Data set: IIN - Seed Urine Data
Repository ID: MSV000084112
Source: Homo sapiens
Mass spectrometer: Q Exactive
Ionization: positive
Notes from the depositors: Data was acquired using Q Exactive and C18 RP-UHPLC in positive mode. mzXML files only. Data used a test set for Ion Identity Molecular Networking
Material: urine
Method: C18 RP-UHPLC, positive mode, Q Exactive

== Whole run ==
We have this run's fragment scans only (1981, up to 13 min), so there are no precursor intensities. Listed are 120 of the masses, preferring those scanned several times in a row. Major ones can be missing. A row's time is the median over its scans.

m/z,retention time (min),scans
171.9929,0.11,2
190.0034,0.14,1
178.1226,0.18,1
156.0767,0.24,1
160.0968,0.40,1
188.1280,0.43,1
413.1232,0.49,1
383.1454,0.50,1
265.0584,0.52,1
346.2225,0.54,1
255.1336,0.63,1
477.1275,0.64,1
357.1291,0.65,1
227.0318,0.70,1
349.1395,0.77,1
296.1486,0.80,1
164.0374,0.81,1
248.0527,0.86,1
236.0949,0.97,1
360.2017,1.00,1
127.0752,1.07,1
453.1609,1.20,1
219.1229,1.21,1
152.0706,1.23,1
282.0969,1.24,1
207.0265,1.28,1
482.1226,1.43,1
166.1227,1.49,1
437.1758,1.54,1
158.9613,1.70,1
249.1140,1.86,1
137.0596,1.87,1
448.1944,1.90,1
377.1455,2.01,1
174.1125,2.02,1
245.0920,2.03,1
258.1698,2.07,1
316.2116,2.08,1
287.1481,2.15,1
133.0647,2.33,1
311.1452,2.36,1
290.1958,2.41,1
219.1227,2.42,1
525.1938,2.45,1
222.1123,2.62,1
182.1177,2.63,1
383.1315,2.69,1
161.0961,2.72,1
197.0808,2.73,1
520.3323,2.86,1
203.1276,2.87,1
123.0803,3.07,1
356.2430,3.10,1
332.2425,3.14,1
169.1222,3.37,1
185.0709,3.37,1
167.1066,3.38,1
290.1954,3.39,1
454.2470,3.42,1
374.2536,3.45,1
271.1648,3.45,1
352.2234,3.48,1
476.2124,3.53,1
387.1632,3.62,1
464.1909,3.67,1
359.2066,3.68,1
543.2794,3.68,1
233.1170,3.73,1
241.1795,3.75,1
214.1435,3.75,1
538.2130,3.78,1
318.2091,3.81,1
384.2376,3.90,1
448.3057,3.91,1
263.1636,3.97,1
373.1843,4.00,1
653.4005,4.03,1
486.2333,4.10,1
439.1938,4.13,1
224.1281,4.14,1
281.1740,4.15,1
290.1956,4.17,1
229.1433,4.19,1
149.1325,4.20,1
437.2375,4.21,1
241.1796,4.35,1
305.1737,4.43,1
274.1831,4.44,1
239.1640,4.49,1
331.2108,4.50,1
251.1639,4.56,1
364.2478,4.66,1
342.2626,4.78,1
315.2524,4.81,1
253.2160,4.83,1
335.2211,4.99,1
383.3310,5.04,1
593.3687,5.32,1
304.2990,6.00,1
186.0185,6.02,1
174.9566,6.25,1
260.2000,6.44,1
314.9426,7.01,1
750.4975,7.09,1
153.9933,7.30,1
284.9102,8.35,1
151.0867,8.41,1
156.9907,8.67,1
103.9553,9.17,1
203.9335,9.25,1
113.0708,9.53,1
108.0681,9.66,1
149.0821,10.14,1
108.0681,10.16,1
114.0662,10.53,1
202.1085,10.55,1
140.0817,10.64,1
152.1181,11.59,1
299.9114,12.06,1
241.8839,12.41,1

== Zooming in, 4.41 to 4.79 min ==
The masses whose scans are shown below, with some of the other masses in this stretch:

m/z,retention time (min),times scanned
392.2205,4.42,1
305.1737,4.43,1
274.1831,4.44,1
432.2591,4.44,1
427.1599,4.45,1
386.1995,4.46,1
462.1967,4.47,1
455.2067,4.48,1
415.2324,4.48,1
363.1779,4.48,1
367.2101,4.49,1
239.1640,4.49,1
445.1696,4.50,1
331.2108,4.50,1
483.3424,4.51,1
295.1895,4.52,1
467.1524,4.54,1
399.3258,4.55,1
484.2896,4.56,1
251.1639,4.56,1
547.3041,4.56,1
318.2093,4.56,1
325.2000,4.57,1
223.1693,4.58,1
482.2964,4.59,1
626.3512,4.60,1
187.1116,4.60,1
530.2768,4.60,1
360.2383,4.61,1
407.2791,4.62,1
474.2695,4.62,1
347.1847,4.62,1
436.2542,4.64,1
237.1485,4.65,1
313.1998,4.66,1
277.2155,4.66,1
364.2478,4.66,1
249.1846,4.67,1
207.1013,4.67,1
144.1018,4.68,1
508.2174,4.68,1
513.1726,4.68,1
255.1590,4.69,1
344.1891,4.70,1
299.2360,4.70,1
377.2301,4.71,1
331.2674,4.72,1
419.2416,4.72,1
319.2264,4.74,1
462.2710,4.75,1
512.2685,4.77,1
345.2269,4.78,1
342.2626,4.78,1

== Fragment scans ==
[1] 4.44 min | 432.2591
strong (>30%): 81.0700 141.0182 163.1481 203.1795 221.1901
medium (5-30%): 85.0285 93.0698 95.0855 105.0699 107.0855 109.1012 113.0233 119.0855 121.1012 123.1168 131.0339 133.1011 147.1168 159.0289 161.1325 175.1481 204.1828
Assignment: Ion C21H38NO8+, likely [M+NH4]+ of C21H34O8; structure open.
Peak formulas, by exact mass:
221.1901: C15H25O+
203.1795: C15H23+
175.1481: C13H19+
163.1481: C12H19+
161.1325: C12H17+
159.0289: C6H7O5+
147.1168: C11H15+
141.0182: C6H5O4+
133.1011: C10H13+
131.0339: C5H7O4+
123.1168: C9H15+
121.1012: C9H13+
119.0855: C9H11+
113.0233: C5H5O3+
109.1012: C8H13+
107.0855: C8H11+
105.0699: C8H9+
95.0855: C7H11+
93.0698: C7H9+
85.0285: C4H5O2+
81.0700: C6H9+

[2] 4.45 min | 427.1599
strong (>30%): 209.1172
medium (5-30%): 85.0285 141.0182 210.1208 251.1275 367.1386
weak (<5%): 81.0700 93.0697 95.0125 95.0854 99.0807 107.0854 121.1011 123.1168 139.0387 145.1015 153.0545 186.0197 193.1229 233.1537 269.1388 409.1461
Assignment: The ion is C20H27O10+.
Peak formulas, by exact mass:
367.1386: C18H23O8+ (C2H4O2 lost)
251.1275: C14H19O4+
209.1172: C12H17O3+
141.0182: C6H5O4+
95.0854: C7H11+
85.0285: C4H5O2+

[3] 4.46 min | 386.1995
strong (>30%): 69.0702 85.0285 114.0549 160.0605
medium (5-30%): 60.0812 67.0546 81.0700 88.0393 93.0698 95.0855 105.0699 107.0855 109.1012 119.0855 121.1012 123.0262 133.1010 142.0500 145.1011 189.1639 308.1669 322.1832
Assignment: Tentative composition C19H32NO5S+.
Peak formulas, by exact mass:
322.1832: C18H28NO2S+ (CH2O2 + H2O lost)
308.1669: C17H26NO2S+ (C2H6O3 lost)
189.1639: C14H21+
160.0605: C6H10NO4+
145.1011: C11H13+
142.0500: C6H8NO3+
133.1010: C10H13+
123.0262: C7H7S+
121.1012: C9H13+
119.0855: C9H11+
114.0549: C5H8NO2+
109.1012: C8H13+
107.0855: C8H11+
105.0699: C8H9+
95.0855: C7H11+
93.0698: C7H9+
88.0393: C3H6NO2+
85.0285: C4H5O2+
81.0700: C6H9+
69.0702: C5H9+
67.0546: C5H7+
60.0812: C3H10N+

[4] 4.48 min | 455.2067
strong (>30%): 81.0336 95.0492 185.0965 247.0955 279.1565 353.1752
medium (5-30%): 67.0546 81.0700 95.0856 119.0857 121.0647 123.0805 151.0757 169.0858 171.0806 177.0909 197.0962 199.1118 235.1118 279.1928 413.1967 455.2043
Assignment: The ion is C26H31O7+.
Peak formulas, by exact mass:
455.2043: precursor
413.1967: C24H29O6+ (C2H2O lost)
353.1752: C22H25O4+
235.1118: C17H15O+
199.1118: C14H15O+
197.0962: C14H13O+
185.0965: C13H13O+
177.0909: C11H13O2+
171.0806: C12H11O+
169.0858: C9H13O3+
151.0757: C9H11O2+
123.0805: C8H11O+
121.0647: C8H9O+
119.0857: C9H11+
95.0856: C7H11+
95.0492: C6H7O+
81.0700: C6H9+
81.0336: C5H5O+
67.0546: C5H7+
Possible structures (probability):
C=C1C(C2C=CC(=O)OC(C)(C)C2CC(=O)OC)CCC2(C)C(c3ccoc3)OC(=O)CC12O as [M+H-H2O]+ 5%
CC1(C)C(=O)C=C2OC3(C)C45CC(=O)OC(c6ccoc6)C4(C)CCC35C2(C)C1CC(=O)O as [M+H]+ (in silico) 5%
COC(=O)C(O)C1C(C)(C)OC(=O)CC2OC34CC(=O)OC(c5ccoc5)C3(C)CCC(C4)C21C as [M+H-2H2O]+ 3%
not listed 87%

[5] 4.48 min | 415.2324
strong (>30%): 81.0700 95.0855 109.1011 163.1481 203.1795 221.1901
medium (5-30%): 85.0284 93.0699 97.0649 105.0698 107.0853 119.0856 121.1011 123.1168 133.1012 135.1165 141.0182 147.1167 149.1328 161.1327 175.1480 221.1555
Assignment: Comes out with scan 1, and together they fit one molecule, C21H34O8, as [M+NH4]+ there and [M+H]+ here. So this ion is probably C21H35O8+.
Peak formulas, by exact mass:
221.1901: C15H25O+
203.1795: C15H23+
175.1480: C13H19+
163.1481: C12H19+
161.1327: C12H17+
149.1328: C11H17+
147.1167: C11H15+
141.0182: C6H5O4+
135.1165: C10H15+
133.1012: C10H13+
123.1168: C9H15+
121.1011: C9H13+
119.0856: C9H11+
109.1011: C8H13+
107.0853: C8H11+
105.0698: C8H9+
97.0649: C6H9O+
95.0855: C7H11+
93.0699: C7H9+
85.0284: C4H5O2+
81.0700: C6H9+

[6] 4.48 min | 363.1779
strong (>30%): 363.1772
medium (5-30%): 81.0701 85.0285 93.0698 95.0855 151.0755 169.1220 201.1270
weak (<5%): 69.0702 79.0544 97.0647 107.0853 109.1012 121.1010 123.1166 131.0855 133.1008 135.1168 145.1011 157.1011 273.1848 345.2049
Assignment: Ion C18H28NaO6+, likely [M+Na]+ of C18H28O6; structure open.
Peak formulas, by exact mass:
363.1772: precursor
201.1270: C14H17O+
169.1220: C10H17O2+
157.1011: C12H13+
151.0755: C9H11O2+
145.1011: C11H13+
135.1168: C10H15+
133.1008: C10H13+
131.0855: C10H11+
123.1166: C9H15+
121.1010: C9H13+
109.1012: C8H13+
107.0853: C8H11+
97.0647: C6H9O+
95.0855: C7H11+
93.0698: C7H9+
85.0285: C4H5O2+
81.0701: C6H9+
79.0544: C6H7+
69.0702: C5H9+

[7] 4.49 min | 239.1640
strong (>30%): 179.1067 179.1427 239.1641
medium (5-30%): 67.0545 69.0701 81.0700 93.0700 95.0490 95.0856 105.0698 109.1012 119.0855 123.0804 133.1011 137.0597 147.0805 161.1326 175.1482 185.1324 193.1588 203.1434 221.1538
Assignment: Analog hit: 5-hydroxyculmorin | CC1(C)C(O)CCC2(C)C3C(O)CC2(C)C(O)C31 | [M+H-H2O]+ | delta +1.9793 | +O -CH2. (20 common, 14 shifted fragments) Ion formula C14H23O3+. The link is tentative.
Peak formulas, by exact mass:
239.1641: precursor
221.1538: C14H21O2+ (H2O lost)
203.1434: C14H19O+ (2 H2O lost)
193.1588: C13H21O+ (CH2O2 lost)
179.1427: C12H19O+ (C2H4O2 lost)
179.1067: C11H15O2+ (C3H8O lost)
175.1482: C13H19+ (CH2O2 + H2O lost)
161.1326: C12H17+ (C2H6O3 lost)
137.0597: C8H9O2+
133.1011: C10H13+
123.0804: C8H11O+
119.0855: C9H11+
109.1012: C8H13+
105.0698: C8H9+
95.0856: C7H11+
95.0490: C6H7O+
93.0700: C7H9+
81.0700: C6H9+
69.0701: C5H9+
67.0545: C5H7+

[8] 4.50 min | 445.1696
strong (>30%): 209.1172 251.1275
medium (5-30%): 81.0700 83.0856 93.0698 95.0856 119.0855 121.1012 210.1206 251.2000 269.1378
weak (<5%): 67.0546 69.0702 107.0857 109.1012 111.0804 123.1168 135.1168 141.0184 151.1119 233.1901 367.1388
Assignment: Ion C20H29O11+, likely [M+H]+ of C20H28O11; structure open.
Peak formulas, by exact mass:
367.1388: C18H23O8+ (C2H6O3 lost)
269.1378: C14H21O5+
251.2000: C16H27O2+
251.1275: C14H19O4+
209.1172: C12H17O3+
151.1119: C10H15O+
135.1168: C10H15+
121.1012: C9H13+
119.0855: C9H11+
109.1012: C8H13+
107.0857: C8H11+
95.0856: C7H11+
93.0698: C7H9+
83.0856: C6H11+
81.0700: C6H9+
67.0546: C5H7+
Possible structures for C20H28O11 [M+H]+ (probability):
CCCCCc1oc(CCC(=O)OC2OC(C(=O)O)C(O)C(O)C2O)c(C(=O)O)c1C (in silico) 11%
not listed 89%

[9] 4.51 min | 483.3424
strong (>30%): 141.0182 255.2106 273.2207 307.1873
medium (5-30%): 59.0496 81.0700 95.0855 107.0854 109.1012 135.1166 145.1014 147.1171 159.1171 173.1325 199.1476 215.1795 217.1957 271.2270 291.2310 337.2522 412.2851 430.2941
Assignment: Tentative composition C26H47N2O6+.
Peak formulas, by exact mass:
430.2941: C26H40NO4+ (2 H2O + NH3 lost)
412.2851: C26H38NO3+
337.2522: C24H33O+
307.1873: C13H27N2O6+
291.2310: C19H31O2+
273.2207: C19H29O+
271.2270: C16H31O3+
255.2106: C19H27+
217.1957: C16H25+
215.1795: C16H23+
199.1476: C15H19+
173.1325: C13H17+
159.1171: C12H15+
147.1171: C11H15+
145.1014: C11H13+
141.0182: C6H5O4+
135.1166: C10H15+
109.1012: C8H13+
107.0854: C8H11+
95.0855: C7H11+
81.0700: C6H9+
59.0496: C3H7O+

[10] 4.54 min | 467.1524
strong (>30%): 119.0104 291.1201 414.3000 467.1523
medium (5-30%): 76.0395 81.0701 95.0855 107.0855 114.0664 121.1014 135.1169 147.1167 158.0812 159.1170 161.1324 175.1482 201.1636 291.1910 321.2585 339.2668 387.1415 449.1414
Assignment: Comes out with scan 8, and together they fit one molecule, C20H28O11, as [M+H]+ there and [M+Na]+ here. So this ion is probably C20H28NaO11+.
Peak formulas, by exact mass:
467.1523: precursor
449.1414: C20H26NaO10+ (H2O lost)
387.1415: C19H24NaO7+ (CH4O4 lost)
291.1201: C14H20NaO5+
201.1636: C15H21+
175.1482: C13H19+
161.1324: C12H17+
159.1170: C12H15+
147.1167: C11H15+
135.1169: C10H15+
121.1014: C9H13+
119.0104: C5H4NaO2+
107.0855: C8H11+
95.0855: C7H11+
81.0701: C6H9+
Possible structures for C20H28O11 [M+Na]+ (probability):
CC12CCC(C(=O)OC3OC(C(=O)O)C(O)C(O)C3O)C(CCC(=O)O)C1CCC2=O 19%
not listed 81%

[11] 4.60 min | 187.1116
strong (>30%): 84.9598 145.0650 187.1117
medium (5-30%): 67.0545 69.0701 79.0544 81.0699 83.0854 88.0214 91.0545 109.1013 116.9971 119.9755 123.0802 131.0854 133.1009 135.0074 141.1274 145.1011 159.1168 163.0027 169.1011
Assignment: Tentative composition C13H15O+.

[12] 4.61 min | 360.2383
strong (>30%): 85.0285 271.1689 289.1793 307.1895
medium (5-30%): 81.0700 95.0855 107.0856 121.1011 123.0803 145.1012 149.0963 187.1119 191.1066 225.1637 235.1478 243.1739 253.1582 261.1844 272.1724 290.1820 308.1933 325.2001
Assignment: Ion C18H34NO6+, likely [M+NH4]+ of C18H30O6; structure open.
Peak formulas, by exact mass:
325.2001: C18H29O5+ (H2O + NH3 lost)
307.1895: C18H27O4+ (2 H2O + NH3 lost)
289.1793: C18H25O3+
271.1689: C18H23O2+
261.1844: C17H25O2+
243.1739: C17H23O+
225.1637: C17H21+
191.1066: C12H15O2+
187.1119: C13H15O+
149.0963: C10H13O+
145.1012: C11H13+
123.0803: C8H11O+
121.1011: C9H13+
107.0856: C8H11+
95.0855: C7H11+
85.0285: C4H5O2+
81.0700: C6H9+

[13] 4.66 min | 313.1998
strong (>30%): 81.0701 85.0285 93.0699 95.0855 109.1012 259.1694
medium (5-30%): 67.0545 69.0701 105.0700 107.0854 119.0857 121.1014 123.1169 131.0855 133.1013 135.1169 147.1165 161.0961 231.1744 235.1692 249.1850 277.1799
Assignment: Tentative composition C17H29O5+.
Peak formulas, by exact mass:
277.1799: C17H25O3+ (2 H2O lost)
259.1694: C17H23O2+ (3 H2O lost)
249.1850: C16H25O2+ (CH2O2 + H2O lost)
235.1692: C15H23O2+ (C2H6O3 lost)
231.1744: C16H23O+
161.0961: C11H13O+
147.1165: C11H15+
135.1169: C10H15+
133.1013: C10H13+
131.0855: C10H11+
123.1169: C9H15+
121.1014: C9H13+
119.0857: C9H11+
109.1012: C8H13+
107.0854: C8H11+
105.0700: C8H9+
95.0855: C7H11+
93.0699: C7H9+
85.0285: C4H5O2+
81.0701: C6H9+
69.0701: C5H9+
67.0545: C5H7+

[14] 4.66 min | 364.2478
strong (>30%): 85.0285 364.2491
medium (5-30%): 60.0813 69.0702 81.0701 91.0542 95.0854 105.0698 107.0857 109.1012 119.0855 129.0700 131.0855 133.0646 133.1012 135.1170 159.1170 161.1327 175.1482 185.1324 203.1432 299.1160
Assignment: The ion is C21H34NO4+. Likely class: Fatty Acyls.
Peak formulas, by exact mass:
364.2491: precursor
203.1432: C14H19O+
185.1324: C14H17+
175.1482: C13H19+
161.1327: C12H17+
159.1170: C12H15+
135.1170: C10H15+
133.1012: C10H13+
133.0646: C9H9O+
131.0855: C10H11+
129.0700: C10H9+
119.0855: C9H11+
109.1012: C8H13+
107.0857: C8H11+
105.0698: C8H9+
95.0854: C7H11+
91.0542: C7H7+
85.0285: C4H5O2+
81.0701: C6H9+
69.0702: C5H9+
60.0813: C3H10N+

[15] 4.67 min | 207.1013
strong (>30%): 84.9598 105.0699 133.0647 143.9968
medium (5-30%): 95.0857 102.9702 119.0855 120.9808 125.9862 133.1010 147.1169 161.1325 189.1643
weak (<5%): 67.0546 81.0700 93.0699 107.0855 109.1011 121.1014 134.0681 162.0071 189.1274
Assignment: The ion is C12H15O3+.
Peak formulas, by exact mass:
133.1010: C10H13+ (C2H2O3 lost)
133.0647: C9H9O+ (C3H6O2 lost)
119.0855: C9H11+ (C3H4O3 lost)
109.1011: C8H13+ (C4H2O3 lost)
105.0699: C8H9+
95.0857: C7H11+
93.0699: C7H9+
81.0700: C6H9+
67.0546: C5H7+

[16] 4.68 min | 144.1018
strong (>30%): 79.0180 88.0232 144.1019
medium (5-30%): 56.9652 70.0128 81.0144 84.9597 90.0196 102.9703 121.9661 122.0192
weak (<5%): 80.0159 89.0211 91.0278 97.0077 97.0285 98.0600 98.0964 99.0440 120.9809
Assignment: Tentative composition C7H14NO2+. Some main peaks are unassigned, so the spectrum may be mixed.

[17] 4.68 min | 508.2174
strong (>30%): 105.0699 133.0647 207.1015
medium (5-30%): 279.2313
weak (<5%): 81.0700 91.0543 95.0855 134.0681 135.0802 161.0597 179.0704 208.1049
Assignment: Ion C25H34NO10+, likely [M+NH4]+ of C25H30O10; structure open. This ion alone may not settle the call.
Peak formulas, by exact mass:
207.1015: C12H15O3+
133.0647: C9H9O+
105.0699: C8H9+

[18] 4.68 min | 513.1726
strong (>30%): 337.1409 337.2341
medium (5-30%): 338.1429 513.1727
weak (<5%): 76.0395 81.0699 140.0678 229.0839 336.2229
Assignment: Appears at about the same time as scan 17, and together they fit one molecule, C25H30O10, as [M+NH4]+ there and [M+Na]+ here. That would make the ion C25H30NaO10+.
Peak formulas, by exact mass:
513.1727: precursor
337.1409: C19H22NaO4+

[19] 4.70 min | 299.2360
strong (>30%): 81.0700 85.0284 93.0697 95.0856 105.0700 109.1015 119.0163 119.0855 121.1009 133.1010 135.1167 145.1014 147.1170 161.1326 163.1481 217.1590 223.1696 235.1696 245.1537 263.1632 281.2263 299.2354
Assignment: Tentative composition C21H31O+.
Peak formulas, by exact mass:
299.2354: precursor
281.2263: C21H29+ (H2O lost)
217.1590: C15H21O+ (C6H10 lost)
163.1481: C12H19+
161.1326: C12H17+
147.1170: C11H15+
145.1014: C11H13+
135.1167: C10H15+
133.1010: C10H13+
121.1009: C9H13+
119.0855: C9H11+
109.1015: C8H13+
105.0700: C8H9+
95.0856: C7H11+
93.0697: C7H9+
81.0700: C6H9+

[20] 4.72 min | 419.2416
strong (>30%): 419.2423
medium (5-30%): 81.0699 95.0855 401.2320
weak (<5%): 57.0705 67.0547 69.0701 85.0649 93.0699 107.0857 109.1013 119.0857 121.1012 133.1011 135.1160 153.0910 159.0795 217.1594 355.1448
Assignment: Tentative composition C24H35O6+.
Peak formulas, by exact mass:
419.2423: precursor
401.2320: C24H33O5+ (H2O lost)
217.1594: C15H21O+
159.0795: C11H11O+
153.0910: C9H13O2+
135.1160: C10H15+
133.1011: C10H13+
121.1012: C9H13+
119.0857: C9H11+
109.1013: C8H13+
107.0857: C8H11+
95.0855: C7H11+
93.0699: C7H9+
85.0649: C5H9O+
81.0699: C6H9+
69.0701: C5H9+
67.0547: C5H7+
57.0705: C4H9+

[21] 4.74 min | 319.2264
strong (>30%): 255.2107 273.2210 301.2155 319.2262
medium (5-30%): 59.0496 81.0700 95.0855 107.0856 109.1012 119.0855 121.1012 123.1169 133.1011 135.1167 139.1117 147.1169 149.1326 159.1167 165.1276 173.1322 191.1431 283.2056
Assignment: The ion is C20H31O3+. Likely class: Prenol lipids.
Peak formulas, by exact mass:
319.2262: precursor
301.2155: C20H29O2+ (H2O lost)
283.2056: C20H27O+ (2 H2O lost)
273.2210: C19H29O+ (CH2O2 lost)
255.2107: C19H27+ (CH2O2 + H2O lost)
191.1431: C13H19O+
173.1322: C13H17+
165.1276: C11H17O+
159.1167: C12H15+
149.1326: C11H17+
147.1169: C11H15+
139.1117: C9H15O+
135.1167: C10H15+
133.1011: C10H13+
123.1169: C9H15+
121.1012: C9H13+
119.0855: C9H11+
109.1012: C8H13+
107.0856: C8H11+
95.0855: C7H11+
81.0700: C6H9+
59.0496: C3H7O+

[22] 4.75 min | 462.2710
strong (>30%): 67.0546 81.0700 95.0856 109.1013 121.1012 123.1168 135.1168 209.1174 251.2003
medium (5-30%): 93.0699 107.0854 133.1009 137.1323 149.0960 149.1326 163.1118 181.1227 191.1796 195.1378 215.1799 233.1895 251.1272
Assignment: Ion C22H40NO9+, likely [M+NH4]+ of C22H36O9; structure open.
Peak formulas, by exact mass:
251.2003: C16H27O2+
251.1272: C14H19O4+
233.1895: C16H25O+
215.1799: C16H23+
209.1174: C12H17O3+
195.1378: C12H19O2+
191.1796: C14H23+
181.1227: C11H17O2+
163.1118: C11H15O+
149.1326: C11H17+
149.0960: C10H13O+
137.1323: C10H17+
135.1168: C10H15+
133.1009: C10H13+
123.1168: C9H15+
121.1012: C9H13+
109.1013: C8H13+
107.0854: C8H11+
95.0856: C7H11+
93.0699: C7H9+
81.0700: C6H9+
67.0546: C5H7+

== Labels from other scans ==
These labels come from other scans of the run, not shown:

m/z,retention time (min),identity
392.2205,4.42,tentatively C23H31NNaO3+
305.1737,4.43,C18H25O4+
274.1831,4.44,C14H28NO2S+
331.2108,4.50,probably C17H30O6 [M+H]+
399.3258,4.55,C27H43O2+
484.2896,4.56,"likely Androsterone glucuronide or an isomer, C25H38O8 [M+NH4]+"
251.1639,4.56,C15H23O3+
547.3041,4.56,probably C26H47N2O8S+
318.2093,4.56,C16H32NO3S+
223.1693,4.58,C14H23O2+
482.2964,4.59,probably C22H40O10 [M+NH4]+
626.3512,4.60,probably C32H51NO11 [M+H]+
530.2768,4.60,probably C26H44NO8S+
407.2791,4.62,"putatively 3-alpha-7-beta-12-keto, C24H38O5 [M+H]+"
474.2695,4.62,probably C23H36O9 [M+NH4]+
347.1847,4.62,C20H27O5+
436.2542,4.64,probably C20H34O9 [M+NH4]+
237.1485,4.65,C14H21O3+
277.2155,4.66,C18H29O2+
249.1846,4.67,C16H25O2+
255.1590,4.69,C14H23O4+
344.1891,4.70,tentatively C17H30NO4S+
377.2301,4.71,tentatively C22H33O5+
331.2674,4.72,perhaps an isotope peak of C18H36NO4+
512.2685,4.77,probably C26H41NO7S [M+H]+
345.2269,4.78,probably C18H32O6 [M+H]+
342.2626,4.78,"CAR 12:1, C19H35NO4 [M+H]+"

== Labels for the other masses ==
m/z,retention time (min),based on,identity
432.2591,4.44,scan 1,probably C21H34O8 [M+NH4]+
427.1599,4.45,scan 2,C20H27O10+
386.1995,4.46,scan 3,tentatively C19H32NO5S+
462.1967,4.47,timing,probably [M+NH4]+ of the molecule that gives 445.1696 (C20H28O11)
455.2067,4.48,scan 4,C26H31O7+
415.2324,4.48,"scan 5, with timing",probably [M+H]+ of the molecule that gives 432.2591 (C21H34O8)
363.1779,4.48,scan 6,probably C18H28O6 [M+Na]+
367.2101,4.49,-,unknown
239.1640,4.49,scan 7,C14H23O3+
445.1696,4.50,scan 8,probably C20H28O11 [M+H]+
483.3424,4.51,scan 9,tentatively C26H47N2O6+
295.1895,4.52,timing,probably [M+H-2H2O]+ of the molecule that gives 331.2108 (C17H30O6)
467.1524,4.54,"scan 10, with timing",probably [M+Na]+ of the molecule that gives 445.1696 (C20H28O11)
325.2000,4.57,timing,probably [M+H-H2O]+ of the molecule that gives 360.2383 (C18H30O6)
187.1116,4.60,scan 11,tentatively C13H15O+
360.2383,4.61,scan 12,probably C18H30O6 [M+NH4]+
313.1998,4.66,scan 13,tentatively C17H29O5+
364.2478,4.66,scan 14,C21H34NO4+
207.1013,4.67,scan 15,C12H15O3+
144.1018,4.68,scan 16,tentatively C7H14NO2+ (the spectrum may be mixed)
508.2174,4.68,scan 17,probably C25H30O10 [M+NH4]+
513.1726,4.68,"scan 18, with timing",probably [M+Na]+ of the molecule that gives 508.2174 (C25H30O10)
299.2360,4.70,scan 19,tentatively C21H31O+
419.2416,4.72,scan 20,tentatively C24H35O6+
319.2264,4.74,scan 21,C20H31O3+
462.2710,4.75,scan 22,probably C22H36O9 [M+NH4]+

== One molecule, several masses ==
- At 4.44 min, 2 masses probably come from one molecule, C21H34O8: 432.2591 [M+NH4]+ and 415.2324 [M+H]+.
- At 4.50 min, 3 masses probably come from one molecule, C20H28O11: 445.1696 [M+H]+, 467.1524 [M+Na]+ and 462.1967 [M+NH4]+.
- At 4.50 min, 2 masses probably come from one molecule, C17H30O6: 331.2108 [M+H]+ and 295.1895 [M+H-2H2O]+.
- At 4.61 min, 2 masses probably come from one molecule, C18H30O6: 360.2383 [M+NH4]+ and 325.2000 [M+H-H2O]+.
- At 4.68 min, 2 masses probably come from one molecule, C25H30O10: 508.2174 [M+NH4]+ and 513.1726 [M+Na]+.